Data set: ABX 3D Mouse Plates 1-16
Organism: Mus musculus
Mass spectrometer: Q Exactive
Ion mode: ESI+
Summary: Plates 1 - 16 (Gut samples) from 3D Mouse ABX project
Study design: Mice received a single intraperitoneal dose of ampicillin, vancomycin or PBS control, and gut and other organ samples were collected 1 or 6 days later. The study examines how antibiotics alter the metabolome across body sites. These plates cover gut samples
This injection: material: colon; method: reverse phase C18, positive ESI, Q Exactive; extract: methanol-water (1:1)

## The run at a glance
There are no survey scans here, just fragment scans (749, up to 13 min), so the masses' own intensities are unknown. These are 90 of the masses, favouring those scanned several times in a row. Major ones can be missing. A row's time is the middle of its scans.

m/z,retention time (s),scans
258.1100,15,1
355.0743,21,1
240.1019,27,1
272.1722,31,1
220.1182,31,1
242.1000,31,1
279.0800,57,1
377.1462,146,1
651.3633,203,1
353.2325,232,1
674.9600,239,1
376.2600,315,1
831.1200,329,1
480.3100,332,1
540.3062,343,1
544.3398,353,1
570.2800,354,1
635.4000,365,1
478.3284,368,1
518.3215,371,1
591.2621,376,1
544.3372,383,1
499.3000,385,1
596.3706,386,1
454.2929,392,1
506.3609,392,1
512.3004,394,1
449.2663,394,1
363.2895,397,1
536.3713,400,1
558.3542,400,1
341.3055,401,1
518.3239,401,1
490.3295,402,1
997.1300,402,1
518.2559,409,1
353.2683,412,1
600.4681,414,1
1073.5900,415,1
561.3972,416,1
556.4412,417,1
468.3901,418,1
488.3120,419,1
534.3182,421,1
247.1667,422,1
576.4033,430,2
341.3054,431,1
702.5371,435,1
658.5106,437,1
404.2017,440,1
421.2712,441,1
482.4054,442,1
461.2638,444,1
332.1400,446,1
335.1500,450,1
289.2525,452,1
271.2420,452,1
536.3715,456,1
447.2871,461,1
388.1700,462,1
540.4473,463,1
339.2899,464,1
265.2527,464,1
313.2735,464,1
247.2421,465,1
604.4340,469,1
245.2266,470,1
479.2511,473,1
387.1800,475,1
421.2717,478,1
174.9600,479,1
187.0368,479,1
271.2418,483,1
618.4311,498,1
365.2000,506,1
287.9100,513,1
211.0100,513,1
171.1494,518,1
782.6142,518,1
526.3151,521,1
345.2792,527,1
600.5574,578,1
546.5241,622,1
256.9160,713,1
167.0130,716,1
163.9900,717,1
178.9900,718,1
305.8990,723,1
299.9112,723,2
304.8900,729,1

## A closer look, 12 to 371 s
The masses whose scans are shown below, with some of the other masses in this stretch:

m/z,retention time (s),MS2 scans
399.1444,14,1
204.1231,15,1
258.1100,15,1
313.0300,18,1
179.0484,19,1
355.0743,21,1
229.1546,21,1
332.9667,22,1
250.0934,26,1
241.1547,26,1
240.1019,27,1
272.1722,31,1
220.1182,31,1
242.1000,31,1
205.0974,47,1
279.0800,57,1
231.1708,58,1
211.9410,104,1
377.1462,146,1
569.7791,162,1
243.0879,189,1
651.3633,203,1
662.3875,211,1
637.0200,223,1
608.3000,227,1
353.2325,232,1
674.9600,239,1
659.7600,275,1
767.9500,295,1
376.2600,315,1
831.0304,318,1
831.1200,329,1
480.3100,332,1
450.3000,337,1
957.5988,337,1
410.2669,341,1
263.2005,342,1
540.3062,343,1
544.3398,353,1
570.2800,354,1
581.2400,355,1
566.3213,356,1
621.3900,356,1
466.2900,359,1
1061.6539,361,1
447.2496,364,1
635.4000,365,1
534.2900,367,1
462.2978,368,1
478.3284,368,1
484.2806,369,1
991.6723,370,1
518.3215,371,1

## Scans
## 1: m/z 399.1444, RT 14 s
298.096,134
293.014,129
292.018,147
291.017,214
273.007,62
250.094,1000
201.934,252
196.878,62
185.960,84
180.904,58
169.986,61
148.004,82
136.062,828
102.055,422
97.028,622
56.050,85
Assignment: The ion is C15H23N6O5S+. Class: 5'-deoxyribonucleosides.
Peak formulas, by exact mass: 56.050 C3H6N+; 97.028 C5H5O2+; 102.055 C4H8NO2+; 136.062 C5H6N5+; 185.960 C4N3O4S+; 250.094 C10H12N5O3+; 298.096 C11H16N5O3S+

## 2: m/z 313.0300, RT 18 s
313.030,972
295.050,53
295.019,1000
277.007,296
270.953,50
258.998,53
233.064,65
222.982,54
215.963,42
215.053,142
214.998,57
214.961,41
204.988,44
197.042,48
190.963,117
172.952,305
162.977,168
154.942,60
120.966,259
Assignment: Mass differences fit H2O to 295.019, H3PO4 to 215.053. No formula scored well. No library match.

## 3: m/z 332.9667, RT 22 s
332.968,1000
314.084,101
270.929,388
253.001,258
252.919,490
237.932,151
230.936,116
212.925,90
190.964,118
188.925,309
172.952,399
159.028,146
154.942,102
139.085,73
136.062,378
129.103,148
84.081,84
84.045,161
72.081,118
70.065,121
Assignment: Mass differences fit HPO3 to 253.001. Fragments with one fitting formula: 129.103 C6H13N2O+, 84.081 C5H10N+, 84.045 C4H6NO+, 72.081 C4H10N+, 70.065 C4H8N+. No formula scored well. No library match.

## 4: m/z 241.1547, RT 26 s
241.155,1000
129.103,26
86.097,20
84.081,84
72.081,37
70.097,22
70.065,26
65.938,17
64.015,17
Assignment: The ion is C12H21N2O3+. Class: Carboxylic acids and derivatives.
Structure candidates for C12H20N2O3 [M+H]+, most likely first: 0.12 6-amino-2-(hex-5-ynoylamino)hexanoic acid, C#CCCCC(=O)NC(CCCCN)C(=O)O; 0.06 O=C(NC1(C(=O)O)CCCC1)C1CCCCN1; 0.82 other
Peak formulas, by exact mass: 70.065 C4H8N+; 72.081 C4H10N+; 84.081 C5H10N+; 86.097 C5H12N+; 129.103 C6H13N2O+; 241.155 C12H21N2O3+ (precursor)

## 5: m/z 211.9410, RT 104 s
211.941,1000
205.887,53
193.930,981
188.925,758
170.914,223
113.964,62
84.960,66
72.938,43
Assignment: Reads as inorganic or metal-containing ion.

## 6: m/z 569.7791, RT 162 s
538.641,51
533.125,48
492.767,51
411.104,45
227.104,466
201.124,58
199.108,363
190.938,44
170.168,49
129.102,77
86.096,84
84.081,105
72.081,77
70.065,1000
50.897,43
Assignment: Fragments with one fitting formula: 86.096 C5H12N+, 84.081 C5H10N+, 72.081 C4H10N+, 70.065 C4H8N+. No formula scored well. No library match.

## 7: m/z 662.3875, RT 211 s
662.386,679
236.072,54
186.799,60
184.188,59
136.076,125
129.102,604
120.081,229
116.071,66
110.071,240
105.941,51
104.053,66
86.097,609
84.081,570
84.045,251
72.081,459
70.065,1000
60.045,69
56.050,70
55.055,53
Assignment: Fragments with one fitting formula: 136.076 C8H10NO+, 129.102 C6H13N2O+, 120.081 C8H10N+, 116.071 C5H10NO2+, 110.071 C5H8N3+, 86.097 C5H12N+, 84.081 C5H10N+, 84.045 C4H6NO+, 72.081 C4H10N+, 70.065 C4H8N+, 60.045 C2H6NO+, 56.050 C3H6N+, 55.055 C4H7+. No formula scored well. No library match.

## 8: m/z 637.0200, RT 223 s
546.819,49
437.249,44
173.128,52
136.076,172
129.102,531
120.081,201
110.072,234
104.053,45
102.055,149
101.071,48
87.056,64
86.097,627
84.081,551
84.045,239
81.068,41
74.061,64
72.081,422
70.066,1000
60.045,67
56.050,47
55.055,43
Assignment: Fragments with one fitting formula: 136.076 C8H10NO+, 129.102 C6H13N2O+, 120.081 C8H10N+, 102.055 C4H8NO2+, 87.056 C3H7N2O+, 86.097 C5H12N+, 84.081 C5H10N+, 84.045 C4H6NO+, 74.061 C3H8NO+, 72.081 C4H10N+, 70.066 C4H8N+, 60.045 C2H6NO+. No formula scored well. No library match.

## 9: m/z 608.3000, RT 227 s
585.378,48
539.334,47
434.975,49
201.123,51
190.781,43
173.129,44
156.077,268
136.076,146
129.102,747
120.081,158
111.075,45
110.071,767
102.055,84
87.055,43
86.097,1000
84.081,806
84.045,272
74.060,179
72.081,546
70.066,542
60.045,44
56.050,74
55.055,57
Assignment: Fragments with one fitting formula: 136.076 C8H10NO+, 129.102 C6H13N2O+, 120.081 C8H10N+, 110.071 C5H8N3+, 102.055 C4H8NO2+, 86.097 C5H12N+, 84.081 C5H10N+, 84.045 C4H6NO+, 74.060 C3H8NO+, 72.081 C4H10N+, 70.066 C4H8N+, 56.050 C3H6N+, 55.055 C4H7+. Tentative formulas, best first: C30H46N3O8S+ 0.10. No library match.

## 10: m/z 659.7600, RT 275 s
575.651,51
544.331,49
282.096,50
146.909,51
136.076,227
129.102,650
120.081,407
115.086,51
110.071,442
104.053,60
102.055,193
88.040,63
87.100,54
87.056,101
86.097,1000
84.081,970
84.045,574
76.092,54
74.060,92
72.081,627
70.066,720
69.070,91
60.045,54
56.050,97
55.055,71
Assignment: Fragments with one fitting formula: 136.076 C8H10NO+, 129.102 C6H13N2O+, 120.081 C8H10N+, 115.086 C5H11N2O+, 110.071 C5H8N3+, 102.055 C4H8NO2+, 88.040 C3H6NO2+, 87.056 C3H7N2O+, 86.097 C5H12N+, 84.081 C5H10N+, 84.045 C4H6NO+, 74.060 C3H8NO+, 72.081 C4H10N+, 70.066 C4H8N+, 69.070 C5H9+, 60.045 C2H6NO+, 56.050 C3H6N+, 55.055 C4H7+. No formula scored well. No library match.

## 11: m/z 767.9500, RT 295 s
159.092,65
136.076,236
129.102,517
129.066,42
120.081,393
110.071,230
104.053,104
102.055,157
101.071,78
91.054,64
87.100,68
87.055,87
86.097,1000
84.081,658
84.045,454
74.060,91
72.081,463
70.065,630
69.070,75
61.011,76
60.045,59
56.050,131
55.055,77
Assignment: Fragments with one fitting formula: 159.092 C10H11N2+, 136.076 C8H10NO+, 129.102 C6H13N2O+, 120.081 C8H10N+, 110.071 C5H8N3+, 102.055 C4H8NO2+, 101.071 C4H9N2O+, 91.054 C7H7+, 87.055 C3H7N2O+, 86.097 C5H12N+, 84.081 C5H10N+, 84.045 C4H6NO+, 74.060 C3H8NO+, 72.081 C4H10N+, 70.065 C4H8N+, 69.070 C5H9+, 60.045 C2H6NO+, 56.050 C3H6N+, 55.055 C4H7+. No formula scored well. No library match.

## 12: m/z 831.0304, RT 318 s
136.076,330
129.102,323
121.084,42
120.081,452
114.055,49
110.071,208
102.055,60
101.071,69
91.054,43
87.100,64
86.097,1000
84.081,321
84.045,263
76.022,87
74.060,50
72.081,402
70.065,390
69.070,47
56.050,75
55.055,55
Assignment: Fragments with one fitting formula: 136.076 C8H10NO+, 129.102 C6H13N2O+, 120.081 C8H10N+, 110.071 C5H8N3+, 102.055 C4H8NO2+, 101.071 C4H9N2O+, 86.097 C5H12N+, 84.081 C5H10N+, 84.045 C4H6NO+, 74.060 C3H8NO+, 72.081 C4H10N+, 70.065 C4H8N+, 56.050 C3H6N+, 55.055 C4H7+. No formula scored well. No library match.

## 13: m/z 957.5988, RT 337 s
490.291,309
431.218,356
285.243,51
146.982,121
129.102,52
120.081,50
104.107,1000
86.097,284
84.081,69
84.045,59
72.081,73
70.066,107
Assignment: Fragments with one fitting formula: 129.102 C6H13N2O+, 104.107 C5H14NO+, 86.097 C5H12N+, 84.081 C5H10N+, 84.045 C4H6NO+, 72.081 C4H10N+, 70.066 C4H8N+. No formula scored well. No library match.

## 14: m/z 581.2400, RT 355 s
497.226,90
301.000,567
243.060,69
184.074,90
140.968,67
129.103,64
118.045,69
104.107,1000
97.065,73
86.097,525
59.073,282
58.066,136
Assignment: Fragments with one fitting formula: 129.103 C6H13N2O+, 104.107 C5H14NO+, 97.065 C6H9O+, 86.097 C5H12N+, 58.066 C3H8N+. No formula scored well. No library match.

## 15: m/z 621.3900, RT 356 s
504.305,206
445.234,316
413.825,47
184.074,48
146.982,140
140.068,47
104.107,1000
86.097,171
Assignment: Fragments with one fitting formula: 104.107 C5H14NO+, 86.097 C5H12N+. No formula scored well. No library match.

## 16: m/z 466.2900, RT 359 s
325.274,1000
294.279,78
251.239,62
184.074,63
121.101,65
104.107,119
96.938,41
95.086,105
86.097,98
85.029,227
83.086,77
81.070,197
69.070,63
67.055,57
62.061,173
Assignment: The ion is C22H45NO7P+. Class: Glycerophospholipids.
Peak formulas, by exact mass: 62.061 C2H8NO+; 67.055 C5H7+; 69.070 C5H9+; 81.070 C6H9+; 83.086 C6H11+; 85.029 C4H5O2+; 86.097 C5H12N+; 95.086 C7H11+; 104.107 C5H14NO+; 121.101 C9H13+; 184.074 C5H15NO4P+; 294.279 C19H36NO+; 325.274 C20H37O3+

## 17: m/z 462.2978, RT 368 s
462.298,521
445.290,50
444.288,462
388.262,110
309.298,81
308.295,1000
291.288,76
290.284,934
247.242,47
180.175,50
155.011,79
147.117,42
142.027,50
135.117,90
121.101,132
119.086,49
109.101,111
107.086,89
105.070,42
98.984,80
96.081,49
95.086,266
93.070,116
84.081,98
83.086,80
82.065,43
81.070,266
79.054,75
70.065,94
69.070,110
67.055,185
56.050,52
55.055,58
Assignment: Probably LPE O-18:3, C23H44NO6P, as [M+H]+.
Peak formulas, by exact mass: 55.055 C4H7+; 56.050 C3H6N+; 67.055 C5H7+; 69.070 C5H9+; 70.065 C4H8N+; 79.054 C6H7+; 81.070 C6H9+; 82.065 C5H8N+; 83.086 C6H11+; 84.081 C5H10N+; 93.070 C7H9+; 95.086 C7H11+; 96.081 C6H10N+; 98.984 H4O4P+; 105.070 C8H9+; 107.086 C8H11+; 109.101 C8H13+; 119.086 C9H11+; 121.101 C9H13+; 135.117 C10H15+; 142.027 C2H9NO4P+; 147.117 C11H15+; 155.011 C3H8O5P+; 180.175 C12H22N+; 247.242 C18H31+; 290.284 C20H36N+; 308.295 C20H38NO+; 388.262 C20H39NO4P+ (C3H6O2 lost); 444.288 C23H43NO5P+ (H2O lost); 462.298 C23H45NO6P+ (precursor)

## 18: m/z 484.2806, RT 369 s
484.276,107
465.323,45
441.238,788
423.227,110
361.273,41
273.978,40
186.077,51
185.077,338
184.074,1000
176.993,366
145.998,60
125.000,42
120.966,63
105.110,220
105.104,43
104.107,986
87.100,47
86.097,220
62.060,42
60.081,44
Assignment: Comes out with scan 17, and the two masses fit one molecule, C23H44NO6P, as [M+H]+ there and [M+Na]+ here. That would make the ion C23H44NNaO6P+.
Peak formulas, by exact mass: 60.081 C3H10N+; 62.060 C2H8NO+; 86.097 C5H12N+; 104.107 C5H14NO+; 145.998 C2H6NNaO3P+; 176.993 C3H7NaO5P+; 361.273 C21H38NaO3+; 423.227 C21H37NaO5P+ (C2H7NO lost); 441.238 C21H39NaO6P+ (C2H5N lost); 484.276 C23H44NNaO6P+ (precursor)

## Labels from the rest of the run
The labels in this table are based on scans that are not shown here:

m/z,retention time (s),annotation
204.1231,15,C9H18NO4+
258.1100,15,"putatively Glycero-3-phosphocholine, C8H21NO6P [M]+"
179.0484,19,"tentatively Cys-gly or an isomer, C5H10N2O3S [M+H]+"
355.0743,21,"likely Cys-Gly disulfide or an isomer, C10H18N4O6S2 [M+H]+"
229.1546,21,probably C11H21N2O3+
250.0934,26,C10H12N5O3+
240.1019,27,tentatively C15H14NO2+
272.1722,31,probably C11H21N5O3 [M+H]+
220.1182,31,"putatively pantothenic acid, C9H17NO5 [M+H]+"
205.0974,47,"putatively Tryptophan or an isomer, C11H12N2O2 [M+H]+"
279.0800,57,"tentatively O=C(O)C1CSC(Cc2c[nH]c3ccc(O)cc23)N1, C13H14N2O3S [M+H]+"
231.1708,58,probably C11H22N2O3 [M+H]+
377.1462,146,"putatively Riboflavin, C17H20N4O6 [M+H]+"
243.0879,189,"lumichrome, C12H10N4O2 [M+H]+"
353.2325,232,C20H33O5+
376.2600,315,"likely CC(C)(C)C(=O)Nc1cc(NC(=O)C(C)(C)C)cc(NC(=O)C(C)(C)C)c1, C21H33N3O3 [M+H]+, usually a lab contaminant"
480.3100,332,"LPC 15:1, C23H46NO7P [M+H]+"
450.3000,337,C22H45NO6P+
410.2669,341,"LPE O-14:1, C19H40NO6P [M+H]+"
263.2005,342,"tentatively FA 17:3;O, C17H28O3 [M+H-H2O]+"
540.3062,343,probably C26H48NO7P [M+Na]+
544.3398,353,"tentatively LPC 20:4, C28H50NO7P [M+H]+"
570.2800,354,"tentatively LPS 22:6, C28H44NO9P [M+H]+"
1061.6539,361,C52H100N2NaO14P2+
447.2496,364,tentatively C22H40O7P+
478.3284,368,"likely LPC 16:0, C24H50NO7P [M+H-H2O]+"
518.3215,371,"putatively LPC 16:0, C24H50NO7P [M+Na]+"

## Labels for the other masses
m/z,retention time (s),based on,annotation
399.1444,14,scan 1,C15H23N6O5S+
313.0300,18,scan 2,unknown
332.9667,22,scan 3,unknown
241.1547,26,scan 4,C12H21N2O3+
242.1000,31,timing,probably [M+Na]+ of the molecule that gives 220.1182 (putatively pantothenic acid)
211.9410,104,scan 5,probably an inorganic or metal-containing ion
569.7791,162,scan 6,unknown
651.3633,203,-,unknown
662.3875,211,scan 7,unknown
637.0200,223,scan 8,unknown
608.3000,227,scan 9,unknown
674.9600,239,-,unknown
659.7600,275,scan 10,unknown
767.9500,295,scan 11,unknown
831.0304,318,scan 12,unknown
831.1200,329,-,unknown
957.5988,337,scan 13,unknown
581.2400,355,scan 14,unknown
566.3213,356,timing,probably [M+Na]+ of the molecule that gives 544.3398 (tentatively LPC 20:4)
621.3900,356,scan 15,unknown
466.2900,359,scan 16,C22H45NO7P+
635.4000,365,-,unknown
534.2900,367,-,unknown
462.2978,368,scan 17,"likely LPE O-18:3, C23H44NO6P [M+H]+"
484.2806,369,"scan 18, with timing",probably [M+Na]+ of the molecule that gives 462.2978 (likely LPE O-18:3)
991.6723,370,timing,probably [2M+H]+ of the molecule that gives 518.3215 (putatively LPC 16:0)

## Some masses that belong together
- At 31 s, 2 masses probably come from one molecule, putatively pantothenic acid (C9H17NO5): 220.1182 [M+H]+ and 242.1000 [M+Na]+.
- At 353 s, 2 masses probably come from one molecule, tentatively LPC 20:4 (C28H50NO7P): 544.3398 [M+H]+ and 566.3213 [M+Na]+.
- At 368 s, 2 masses probably come from one molecule, likely LPE O-18:3 (C23H44NO6P): 462.2978 [M+H]+ and 484.2806 [M+Na]+.
- At 371 s, 2 masses probably come from one molecule, putatively LPC 16:0 (C24H50NO7P): 518.3215 [M+Na]+ and 991.6723 [2M+H]+.